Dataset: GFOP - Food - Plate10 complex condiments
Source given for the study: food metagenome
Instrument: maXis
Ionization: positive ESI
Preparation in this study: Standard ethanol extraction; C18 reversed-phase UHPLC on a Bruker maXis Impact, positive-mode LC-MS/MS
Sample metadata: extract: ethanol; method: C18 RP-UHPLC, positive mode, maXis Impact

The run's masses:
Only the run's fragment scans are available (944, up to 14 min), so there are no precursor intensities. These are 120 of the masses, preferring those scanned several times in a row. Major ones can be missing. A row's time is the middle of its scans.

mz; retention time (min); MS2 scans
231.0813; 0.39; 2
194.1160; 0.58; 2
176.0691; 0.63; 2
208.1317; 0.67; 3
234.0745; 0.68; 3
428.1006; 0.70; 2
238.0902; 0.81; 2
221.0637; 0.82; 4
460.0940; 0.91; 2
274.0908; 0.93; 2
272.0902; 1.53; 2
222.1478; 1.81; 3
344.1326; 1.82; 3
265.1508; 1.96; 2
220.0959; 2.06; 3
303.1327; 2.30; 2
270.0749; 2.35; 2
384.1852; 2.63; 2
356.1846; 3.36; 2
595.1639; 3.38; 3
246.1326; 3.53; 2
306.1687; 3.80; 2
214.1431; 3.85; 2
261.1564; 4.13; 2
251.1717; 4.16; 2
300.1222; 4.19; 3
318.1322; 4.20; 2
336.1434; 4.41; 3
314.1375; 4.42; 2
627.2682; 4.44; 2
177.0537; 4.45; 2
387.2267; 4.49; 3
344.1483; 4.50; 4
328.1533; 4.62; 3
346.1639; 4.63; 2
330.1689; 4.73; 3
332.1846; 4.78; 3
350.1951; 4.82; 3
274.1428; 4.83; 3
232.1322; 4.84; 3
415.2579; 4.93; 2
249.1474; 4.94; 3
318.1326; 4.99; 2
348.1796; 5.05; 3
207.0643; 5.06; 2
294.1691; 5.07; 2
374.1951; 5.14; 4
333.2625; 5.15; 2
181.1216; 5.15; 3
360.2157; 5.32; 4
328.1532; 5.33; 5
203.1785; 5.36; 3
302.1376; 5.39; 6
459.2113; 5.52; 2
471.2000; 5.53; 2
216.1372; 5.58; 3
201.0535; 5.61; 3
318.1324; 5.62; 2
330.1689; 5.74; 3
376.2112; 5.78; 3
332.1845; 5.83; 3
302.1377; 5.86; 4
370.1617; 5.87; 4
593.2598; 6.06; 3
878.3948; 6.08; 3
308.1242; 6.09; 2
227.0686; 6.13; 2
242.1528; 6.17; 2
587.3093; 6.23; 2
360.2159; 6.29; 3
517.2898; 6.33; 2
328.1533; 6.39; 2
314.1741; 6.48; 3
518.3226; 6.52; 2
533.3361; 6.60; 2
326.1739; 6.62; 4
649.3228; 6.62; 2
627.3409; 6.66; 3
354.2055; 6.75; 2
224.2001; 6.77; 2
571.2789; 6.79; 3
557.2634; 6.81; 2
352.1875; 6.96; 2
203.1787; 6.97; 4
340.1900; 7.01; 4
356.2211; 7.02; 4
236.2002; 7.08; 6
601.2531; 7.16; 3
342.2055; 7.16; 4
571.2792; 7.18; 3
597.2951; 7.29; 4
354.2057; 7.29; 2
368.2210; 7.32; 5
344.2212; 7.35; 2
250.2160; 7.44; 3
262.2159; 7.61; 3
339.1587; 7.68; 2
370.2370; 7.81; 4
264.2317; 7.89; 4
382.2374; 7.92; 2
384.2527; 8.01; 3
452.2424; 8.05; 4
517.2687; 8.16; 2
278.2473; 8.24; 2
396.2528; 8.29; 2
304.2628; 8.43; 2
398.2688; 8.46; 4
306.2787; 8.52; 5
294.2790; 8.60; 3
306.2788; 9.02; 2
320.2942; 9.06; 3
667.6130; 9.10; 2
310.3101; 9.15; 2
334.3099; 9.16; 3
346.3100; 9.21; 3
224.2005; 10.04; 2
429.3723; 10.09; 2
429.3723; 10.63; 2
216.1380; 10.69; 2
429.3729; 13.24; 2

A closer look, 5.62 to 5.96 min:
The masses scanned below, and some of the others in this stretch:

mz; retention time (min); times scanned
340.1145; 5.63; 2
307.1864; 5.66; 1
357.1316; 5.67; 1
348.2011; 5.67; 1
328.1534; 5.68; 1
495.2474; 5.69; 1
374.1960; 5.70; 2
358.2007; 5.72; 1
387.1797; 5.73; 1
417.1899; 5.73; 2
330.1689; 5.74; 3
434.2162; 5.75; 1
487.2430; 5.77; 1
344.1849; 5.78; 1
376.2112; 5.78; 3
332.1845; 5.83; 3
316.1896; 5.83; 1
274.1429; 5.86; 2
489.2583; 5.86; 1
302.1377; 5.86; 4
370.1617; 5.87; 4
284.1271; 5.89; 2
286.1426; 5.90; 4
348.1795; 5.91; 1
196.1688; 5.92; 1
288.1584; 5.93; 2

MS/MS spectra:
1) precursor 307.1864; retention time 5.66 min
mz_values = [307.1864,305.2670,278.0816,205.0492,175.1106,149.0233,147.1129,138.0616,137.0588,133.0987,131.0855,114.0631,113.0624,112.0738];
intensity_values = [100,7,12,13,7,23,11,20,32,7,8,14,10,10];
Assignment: Formula: undetermined. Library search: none.

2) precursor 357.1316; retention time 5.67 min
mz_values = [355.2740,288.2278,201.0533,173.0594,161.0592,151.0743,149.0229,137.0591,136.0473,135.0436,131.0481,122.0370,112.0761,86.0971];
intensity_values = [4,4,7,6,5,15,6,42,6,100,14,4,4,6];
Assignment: Tentatively Haplomyrfolin, COc1cc(CC2COC(=O)C2Cc2ccc3c(c2)OCO3)ccc1O or a related isomer (C20H20O6, [M+H]+). Estimated probability 0.52. Class: Furanoid lignans.
Peaks:
131.0481 C9H7O+
137.0591 C8H9O2+
149.0229 C8H5O3+
151.0743 C9H11O2+
161.0592 C10H9O2+
173.0594 C11H9O2+
201.0533 C12H9O3+
Possible structures for C20H20O6 [M+H]+ (probability):
28% Haplomyrfolin, COc1cc(CC2COC(=O)C2Cc2ccc3c(c2)OCO3)ccc1O
4% Pluviatolide, COc1cc(CC2C(=O)OCC2Cc2ccc3c(c2)OCO3)ccc1O
68% not listed

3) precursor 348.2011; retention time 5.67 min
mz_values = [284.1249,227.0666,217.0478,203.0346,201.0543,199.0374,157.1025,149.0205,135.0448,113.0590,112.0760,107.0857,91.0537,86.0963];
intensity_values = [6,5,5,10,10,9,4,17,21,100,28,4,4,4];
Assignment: Ion formula probably C16H30NO7+. Estimated probability 0.58.
Peaks:
91.0537 C7H7+
107.0857 C8H11+
113.0590 C6H9O2+

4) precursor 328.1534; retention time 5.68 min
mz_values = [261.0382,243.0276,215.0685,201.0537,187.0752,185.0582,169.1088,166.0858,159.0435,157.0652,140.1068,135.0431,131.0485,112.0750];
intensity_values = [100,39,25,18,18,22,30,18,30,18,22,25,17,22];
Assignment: C19H22NO4+; most likely C19H21NO4 as [M+H]+. No structure assigned. Estimated probability 0.78.
Peaks:
112.0750 C6H10NO+
131.0485 C9H7O+
140.1068 C8H14NO+
159.0435 C10H7O2+
166.0858 C9H12NO2+
185.0582 C12H9O2+
187.0752 C12H11O2+
201.0537 C12H9O3+
215.0685 C13H11O3+
Possible structures for C19H21NO4 [M+H]+ (probability):
16% O=C(C=CC1OC1C=Cc1ccc2c(c1)OCO2)N1CCCCC1 (in silico)
84% not listed

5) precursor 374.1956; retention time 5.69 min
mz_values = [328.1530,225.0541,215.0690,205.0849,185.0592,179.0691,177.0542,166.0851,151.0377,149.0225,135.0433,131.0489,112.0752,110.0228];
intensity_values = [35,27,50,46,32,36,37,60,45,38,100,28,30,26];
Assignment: Mass differences fit C2H6O to 328.1530. Candidate ion formulas, none certain: C21H28NO5+ 0.84. If C21H28NO5+: fragment formulas: 328.1530 C19H22NO4+, 215.0690 C13H11O3+, 205.0849 C12H13O3+, 185.0592 C12H9O2+, 179.0691 C10H11O3+, 177.0542 C10H9O3+, 166.0851 C9H12NO2+, 151.0377 C8H7O3+, 149.0225 C8H5O3+, 131.0489 C9H7O+. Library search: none.

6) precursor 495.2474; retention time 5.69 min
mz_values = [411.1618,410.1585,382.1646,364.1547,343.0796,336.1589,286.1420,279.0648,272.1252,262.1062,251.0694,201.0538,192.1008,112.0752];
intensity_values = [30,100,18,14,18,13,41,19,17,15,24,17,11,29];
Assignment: Low-mass fragments fit 112.0752 C6H10NO+. Formula: undetermined. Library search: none.

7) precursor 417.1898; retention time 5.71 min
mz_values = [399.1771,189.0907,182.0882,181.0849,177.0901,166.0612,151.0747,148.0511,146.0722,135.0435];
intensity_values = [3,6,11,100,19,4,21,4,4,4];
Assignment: [M+H]+ of C23H28O7; best candidate, uncertain: COc1ccc(CC2COC(=O)C2Cc2cc(OC)c(OC)c(OC)c2)cc1OC. Estimated probability 0.52. Class: Furanoid lignans.
Peaks:
151.0747 C9H11O2+
177.0901 C11H13O2+
181.0849 C10H13O3+
189.0907 C12H13O2+
Possible structures for C23H28O7 [M+H]+ (probability):
52% COc1ccc(CC2COC(=O)C2Cc2cc(OC)c(OC)c(OC)c2)cc1OC
48% not listed

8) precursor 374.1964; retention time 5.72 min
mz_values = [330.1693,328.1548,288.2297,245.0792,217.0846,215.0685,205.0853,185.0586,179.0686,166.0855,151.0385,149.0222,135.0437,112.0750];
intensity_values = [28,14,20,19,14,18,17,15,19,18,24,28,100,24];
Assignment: Mass differences fit C2H6O to 328.1548. Candidate ion formulas, none certain: C21H28NO5+ 0.32. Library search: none.

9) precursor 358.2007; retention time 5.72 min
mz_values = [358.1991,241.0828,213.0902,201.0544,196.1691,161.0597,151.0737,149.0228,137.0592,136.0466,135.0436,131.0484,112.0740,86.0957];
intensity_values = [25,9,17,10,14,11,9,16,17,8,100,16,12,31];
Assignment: The ion is C21H28NO4+. Estimated probability 1.00. Class: Benzodioxoles.
Peaks:
86.0957 C5H12N+
131.0484 C9H7O+
137.0592 C8H9O2+
149.0228 C8H5O3+
151.0737 C9H11O2+
161.0597 C10H9O2+
196.1691 C12H22NO+
201.0544 C12H9O3+
213.0902 C14H13O2+
358.1991 precursor

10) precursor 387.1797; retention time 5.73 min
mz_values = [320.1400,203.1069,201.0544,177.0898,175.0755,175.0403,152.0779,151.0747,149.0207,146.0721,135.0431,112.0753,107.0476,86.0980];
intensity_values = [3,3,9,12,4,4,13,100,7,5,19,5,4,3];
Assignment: C22H27O6+; most likely C22H26O6 as [M+H]+. No structure assigned. Estimated probability 0.89.
Peaks:
151.0747 C9H11O2+
177.0898 C11H13O2+
201.0544 C12H9O3+

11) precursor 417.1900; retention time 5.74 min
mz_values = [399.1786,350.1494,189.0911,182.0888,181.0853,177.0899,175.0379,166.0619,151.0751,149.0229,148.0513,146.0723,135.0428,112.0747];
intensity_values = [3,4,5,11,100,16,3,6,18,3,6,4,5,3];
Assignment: [M+H]+ of C23H28O7; best candidate, uncertain: COc1ccc(CC2COC(=O)C2Cc2cc(OC)c(OC)c(OC)c2)cc1OC. Estimated probability 0.52. Class: Furanoid lignans.
Peaks:
151.0751 C9H11O2+
177.0899 C11H13O2+
181.0853 C10H13O3+
189.0911 C12H13O2+
Possible structures for C23H28O7 [M+H]+ (probability):
52% COc1ccc(CC2COC(=O)C2Cc2cc(OC)c(OC)c(OC)c2)cc1OC
48% not listed

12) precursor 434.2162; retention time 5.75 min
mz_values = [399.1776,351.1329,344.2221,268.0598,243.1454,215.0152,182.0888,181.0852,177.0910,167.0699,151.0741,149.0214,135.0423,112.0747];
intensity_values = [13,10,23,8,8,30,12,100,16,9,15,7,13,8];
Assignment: Elutes with scan 7, and the two masses fit one molecule, C23H28O7, as [M+H]+ there and [M+NH4]+ here. The ion is then C23H32NO7+.
Peaks:
151.0741 C9H11O2+
167.0699 C9H11O3+
177.0910 C11H13O2+
181.0852 C10H13O3+
344.2221 C21H30NO3+ (loss of C2H2O4)
399.1776 C23H27O6+ (loss of H2O + NH3)

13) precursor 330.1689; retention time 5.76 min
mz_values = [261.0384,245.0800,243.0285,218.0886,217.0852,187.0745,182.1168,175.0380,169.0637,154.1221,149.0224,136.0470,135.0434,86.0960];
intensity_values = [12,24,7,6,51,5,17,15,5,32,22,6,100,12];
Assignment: C19H24NO4+; most likely C19H23NO4 as [M+H]+. No structure assigned. Estimated probability 0.96.
Peaks:
86.0960 C5H12N+
149.0224 C8H5O3+
154.1221 C9H16NO+
169.0637 C12H9O+
175.0380 C10H7O3+
182.1168 C10H16NO2+
187.0745 C12H11O2+
217.0852 C13H13O3+
245.0800 C14H13O4+ (loss of C5H11N)

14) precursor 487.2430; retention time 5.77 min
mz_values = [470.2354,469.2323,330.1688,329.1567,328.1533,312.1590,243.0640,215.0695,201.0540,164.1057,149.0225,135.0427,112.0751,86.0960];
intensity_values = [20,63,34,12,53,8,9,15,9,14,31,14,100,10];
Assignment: Mass differences fit H2O to 469.2323. Candidate ion formulas, none certain: C26H35N2O7+ 0.84. The first would be C26H34N2O7 as [M+H]+. If C26H35N2O7+: peaks explained: 469.2323 C26H33N2O6+, 330.1688 C19H24NO4+, 328.1533 C19H22NO4+, 312.1590 C19H22NO3+, 243.0640 C14H11O4+, 215.0695 C13H11O3+, 201.0540 C12H9O3+, 164.1057 C10H14NO+, 149.0225 C8H5O3+, 112.0751 C6H10NO+, 86.0960 C5H12N+. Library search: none.

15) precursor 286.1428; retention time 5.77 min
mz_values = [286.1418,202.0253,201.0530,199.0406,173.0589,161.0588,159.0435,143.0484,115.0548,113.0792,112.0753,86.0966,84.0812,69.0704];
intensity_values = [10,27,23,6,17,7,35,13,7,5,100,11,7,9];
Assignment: [M+H]+ of C17H19NO3; best candidate, uncertain: Piperine, O=C(C=CC=Cc1ccc2c(c1)OCO2)N1CCCCC1. Estimated probability 0.50.
Peaks:
69.0704 C5H9+
84.0812 C5H10N+
86.0966 C5H12N+
112.0753 C6H10NO+
143.0484 C10H7O+
159.0435 C10H7O2+
161.0588 C10H9O2+
173.0589 C11H9O2+
201.0530 C12H9O3+ (loss of C5H11N)
286.1418 precursor
Possible structures for C17H19NO3 [M+H]+ (probability):
50% Piperine, O=C(C=CC=Cc1ccc2c(c1)OCO2)N1CCCCC1
7% O=C(C=CC=Cc1ccc2c(c1)COO2)N1CCCCC1
5% O=C(C=CC=CC1=CC2=CCOC2=CO1)N1CCCCC1
3% O=C(C=CC=Cc1cccc2c1OCO2)N1CCCCC1
35% not listed

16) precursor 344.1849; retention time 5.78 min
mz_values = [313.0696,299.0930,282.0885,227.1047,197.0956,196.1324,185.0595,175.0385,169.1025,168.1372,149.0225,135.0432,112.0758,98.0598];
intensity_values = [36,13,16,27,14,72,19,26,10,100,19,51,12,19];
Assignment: The ion is C20H26NO4+. Estimated probability 0.92. Class: Benzodioxoles.
Peaks:
98.0598 C5H8NO+
112.0758 C6H10NO+
149.0225 C8H5O3+
168.1372 C10H18NO+
175.0385 C10H7O3+
185.0595 C12H9O2+
196.1324 C11H18NO2+
197.0956 C14H13O+
227.1047 C15H15O2+

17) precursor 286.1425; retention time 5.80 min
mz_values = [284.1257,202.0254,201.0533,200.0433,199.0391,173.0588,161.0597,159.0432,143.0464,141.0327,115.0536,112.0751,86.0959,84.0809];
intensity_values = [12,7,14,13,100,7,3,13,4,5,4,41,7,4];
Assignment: The ion is C17H20NO3+. Estimated probability 0.99.
Peaks:
84.0809 C5H10N+
86.0959 C5H12N+
112.0751 C6H10NO+
115.0536 C9H7+
159.0432 C10H7O2+
173.0588 C11H9O2+
199.0391 C12H7O3+ (loss of C5H13N)
201.0533 C12H9O3+ (loss of C5H11N)

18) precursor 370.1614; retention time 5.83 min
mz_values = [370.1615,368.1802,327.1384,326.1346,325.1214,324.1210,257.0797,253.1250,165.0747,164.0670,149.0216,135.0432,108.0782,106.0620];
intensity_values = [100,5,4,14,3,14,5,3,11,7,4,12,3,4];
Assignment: Ion formula probably C19H25NNaO5+. Estimated probability 0.70.
Peaks:
106.0620 C5H9NNa+
108.0782 C5H11NNa+
164.0670 C7H11NNaO2+
165.0747 C6H13O5+
257.0797 C15H13O4+
326.1346 C17H21NNaO4+ (loss of C2H4O)
370.1615 precursor

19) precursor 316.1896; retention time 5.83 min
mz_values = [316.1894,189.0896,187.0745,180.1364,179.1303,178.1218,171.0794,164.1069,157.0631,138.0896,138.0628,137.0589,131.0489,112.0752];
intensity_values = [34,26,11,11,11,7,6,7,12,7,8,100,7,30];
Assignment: C19H26NO3+; most likely C19H25NO3 as [M+H]+. No structure assigned. Estimated probability 0.91. Class: Phenols.
Peaks:
112.0752 C6H10NO+
131.0489 C9H7O+
137.0589 C8H9O2+
157.0631 C11H9O+
164.1069 C10H14NO+
171.0794 C12H11O+
178.1218 C11H16NO+
179.1303 C11H17NO+•
187.0745 C12H11O2+
189.0896 C12H13O2+
316.1894 precursor
Possible structures for C19H25NO3 [M+H]+ (probability):
18% COc1cc(CCC=CC=CC(=O)N2CCCCC2)ccc1O (in silico)
82% not listed

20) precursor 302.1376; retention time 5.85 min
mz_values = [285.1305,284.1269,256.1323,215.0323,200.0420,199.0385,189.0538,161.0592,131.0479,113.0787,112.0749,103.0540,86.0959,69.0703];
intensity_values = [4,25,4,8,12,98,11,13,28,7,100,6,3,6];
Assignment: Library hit: O=C(C1OC1C=Cc1ccc2c(c1)OCO2)N1CCCCC1; C17H19NO4; [M+H]+. A positional isomer or stereoisomer could give the same spectrum. Class: Organoheterocyclic compounds > Benzodioxoles.
Peaks:
86.0959 C5H12N+
103.0540 C8H7+
112.0749 C6H10NO+
131.0479 C9H7O+
161.0592 C10H9O2+
189.0538 C11H9O3+
199.0385 C12H7O3+
256.1323 C16H18NO2+ (loss of CH2O2)
284.1269 C17H18NO3+ (loss of H2O)

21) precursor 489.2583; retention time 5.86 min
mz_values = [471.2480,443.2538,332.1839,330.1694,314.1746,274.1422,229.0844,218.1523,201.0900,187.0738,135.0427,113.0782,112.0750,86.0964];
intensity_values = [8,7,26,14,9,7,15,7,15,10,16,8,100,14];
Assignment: Ion formula probably C26H37N2O7+. Estimated probability 0.57.
Peaks:
86.0964 C5H12N+
112.0750 C6H10NO+
187.0738 C12H11O2+
201.0900 C13H13O2+
218.1523 C14H20NO+
229.0844 C14H13O3+
274.1422 C16H20NO3+
314.1746 C19H24NO3+
330.1694 C19H24NO4+
332.1839 C19H26NO4+
443.2538 C25H35N2O5+ (loss of CH2O2)
471.2480 C26H35N2O6+ (loss of H2O)

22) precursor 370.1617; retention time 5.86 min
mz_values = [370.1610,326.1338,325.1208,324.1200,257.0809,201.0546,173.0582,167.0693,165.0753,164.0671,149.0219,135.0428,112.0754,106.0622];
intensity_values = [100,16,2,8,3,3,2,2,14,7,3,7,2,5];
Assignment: Ion formula probably C19H25NNaO5+. Estimated probability 0.70.
Peaks:
106.0622 C5H9NNa+
112.0754 C6H10NO+
149.0219 C8H5O3+
164.0671 C7H11NNaO2+
165.0753 C6H13O5+
167.0693 C9H11O3+
173.0582 C11H9O2+
201.0546 C12H9O3+
257.0809 C15H13O4+
324.1200 C17H19NNaO4+ (loss of C2H6O)
326.1338 C17H21NNaO4+ (loss of C2H4O)
370.1610 precursor

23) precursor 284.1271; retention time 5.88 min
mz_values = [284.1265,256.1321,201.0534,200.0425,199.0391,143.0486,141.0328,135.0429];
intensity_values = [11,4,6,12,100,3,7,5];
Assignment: Elutes with scan 20, and together they fit one molecule, C17H19NO4, as [M+H]+ there and [M+H-H2O]+ here. The ion is then C17H18NO3+.
Peaks:
199.0391 C12H7O3+ (loss of C5H11N)
201.0534 C12H9O3+ (loss of C5H9N)
284.1265 precursor

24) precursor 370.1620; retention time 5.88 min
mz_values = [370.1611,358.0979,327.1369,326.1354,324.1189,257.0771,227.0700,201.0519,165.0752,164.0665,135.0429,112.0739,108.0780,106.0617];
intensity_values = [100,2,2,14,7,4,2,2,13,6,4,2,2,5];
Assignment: Ion formula probably C19H25NNaO5+. Estimated probability 0.70.
Peaks:
106.0617 C5H9NNa+
108.0780 C5H11NNa+
164.0665 C7H11NNaO2+
165.0752 C6H13O5+
201.0519 C10H10NaO3+
227.0700 C14H11O3+
257.0771 C13H14NaO4+
324.1189 C17H19NNaO4+ (loss of C2H6O)
370.1611 precursor

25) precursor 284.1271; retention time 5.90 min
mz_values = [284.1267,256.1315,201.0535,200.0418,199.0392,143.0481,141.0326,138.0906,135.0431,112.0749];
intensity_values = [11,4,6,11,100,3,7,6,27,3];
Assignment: Elutes with scan 20, and the two masses fit one molecule, C17H19NO4, as [M+H]+ there and [M+H-H2O]+ here. So this ion is probably C17H18NO3+.

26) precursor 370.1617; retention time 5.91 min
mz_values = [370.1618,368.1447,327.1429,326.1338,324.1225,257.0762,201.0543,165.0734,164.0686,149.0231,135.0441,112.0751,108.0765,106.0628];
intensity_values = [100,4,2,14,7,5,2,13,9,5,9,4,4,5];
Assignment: Ion formula probably C19H25NNaO5+. Estimated probability 0.70.
Peaks:
106.0628 C5H9NNa+
112.0751 C6H10NO+
149.0231 C8H5O3+
201.0543 C12H9O3+
257.0762 C13H14NaO4+
326.1338 C17H21NNaO4+ (loss of C2H4O)
327.1429 C17H22NNaO4+•
370.1618 precursor

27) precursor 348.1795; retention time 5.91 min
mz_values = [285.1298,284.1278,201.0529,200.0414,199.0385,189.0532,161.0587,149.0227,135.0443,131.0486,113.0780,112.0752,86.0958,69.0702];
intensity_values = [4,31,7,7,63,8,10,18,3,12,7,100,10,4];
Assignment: Ion formula probably C19H26NO5+. Another ion of the same compound would help confirm this. Estimated probability 0.69.
Peaks:
69.0702 C5H9+
86.0958 C5H12N+
112.0752 C6H10NO+
131.0486 C9H7O+
149.0227 C8H5O3+
161.0587 C10H9O2+
189.0532 C11H9O3+
201.0529 C12H9O3+
284.1278 C17H18NO3+

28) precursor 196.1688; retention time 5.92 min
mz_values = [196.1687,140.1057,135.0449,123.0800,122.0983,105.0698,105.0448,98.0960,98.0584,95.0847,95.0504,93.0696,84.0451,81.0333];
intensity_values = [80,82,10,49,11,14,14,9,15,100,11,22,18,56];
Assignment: C12H22NO+; most likely C12H21NO as [M+H]+. No structure assigned. Estimated probability 0.94.
Peaks:
81.0333 C5H5O+
93.0696 C7H9+
95.0847 C7H11+
98.0960 C6H12N+ (loss of C6H10O)
105.0698 C8H9+
123.0800 C8H11O+ (loss of C4H11N)
140.1057 C8H14NO+ (loss of C4H8)
196.1687 precursor

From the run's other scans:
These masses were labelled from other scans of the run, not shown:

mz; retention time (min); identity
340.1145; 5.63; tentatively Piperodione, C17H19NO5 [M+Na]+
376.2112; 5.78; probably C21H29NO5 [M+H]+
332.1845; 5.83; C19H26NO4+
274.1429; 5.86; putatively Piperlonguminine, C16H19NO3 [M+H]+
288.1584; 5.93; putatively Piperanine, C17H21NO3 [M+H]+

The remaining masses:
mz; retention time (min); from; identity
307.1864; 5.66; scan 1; unknown
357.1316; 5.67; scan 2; tentatively Haplomyrfolin or an isomer, C20H20O6 [M+H]+
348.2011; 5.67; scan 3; tentatively C16H30NO7+
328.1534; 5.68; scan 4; probably C19H21NO4 [M+H]+
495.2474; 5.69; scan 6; unknown
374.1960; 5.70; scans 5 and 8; unknown
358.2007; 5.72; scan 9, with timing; probably [M+H-H2O]+ of the molecule that gives 376.2112 (C21H29NO5)
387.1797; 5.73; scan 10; probably C22H26O6 [M+H]+
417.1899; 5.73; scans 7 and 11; tentatively COc1ccc(CC2COC(=O)C2Cc2cc(OC)c(OC)c(OC)c2)cc1OC, C23H28O7 [M+H]+
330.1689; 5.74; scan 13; probably C19H23NO4 [M+H]+
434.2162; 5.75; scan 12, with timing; probably [M+NH4]+ of the molecule that gives 417.1899 (C23H28O7)
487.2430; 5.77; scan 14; unknown
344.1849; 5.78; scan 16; C20H26NO4+
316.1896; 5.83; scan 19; probably C19H25NO3 [M+H]+
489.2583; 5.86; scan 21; tentatively C26H37N2O7+
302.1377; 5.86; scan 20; putatively O=C(C1OC1C=Cc1ccc2c(c1)OCO2)N1CCCCC1, C17H19NO4 [M+H]+
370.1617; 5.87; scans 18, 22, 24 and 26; tentatively C19H25NNaO5+
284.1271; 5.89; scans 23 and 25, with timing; probably [M+H-H2O]+ of the molecule that gives 302.1377 (putatively O=C(C1OC1C=Cc1ccc2c(c1)OCO2)N1CCCCC1)
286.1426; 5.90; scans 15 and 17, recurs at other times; tentatively Piperine, C17H19NO3 [M+H]+ (perhaps background, or a peak's tail)
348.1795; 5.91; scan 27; tentatively C19H26NO5+
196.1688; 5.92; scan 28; probably C12H21NO [M+H]+

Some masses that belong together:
- At 5.73 min, 2 masses probably come from one molecule, tentatively COc1ccc(CC2COC(=O)C2Cc2cc(OC)c(OC)c(OC)c2)cc1OC (C23H28O7): 417.1899 [M+H]+ and 434.2162 [M+NH4]+.
- At 5.78 min, 2 masses probably come from one molecule, C21H29NO5: 376.2112 [M+H]+ and 358.2007 [M+H-H2O]+.
- At 5.86 min, 2 masses probably come from one molecule, putatively O=C(C1OC1C=Cc1ccc2c(c1)OCO2)N1CCCCC1 (C17H19NO4): 302.1377 [M+H]+ and 284.1271 [M+H-H2O]+.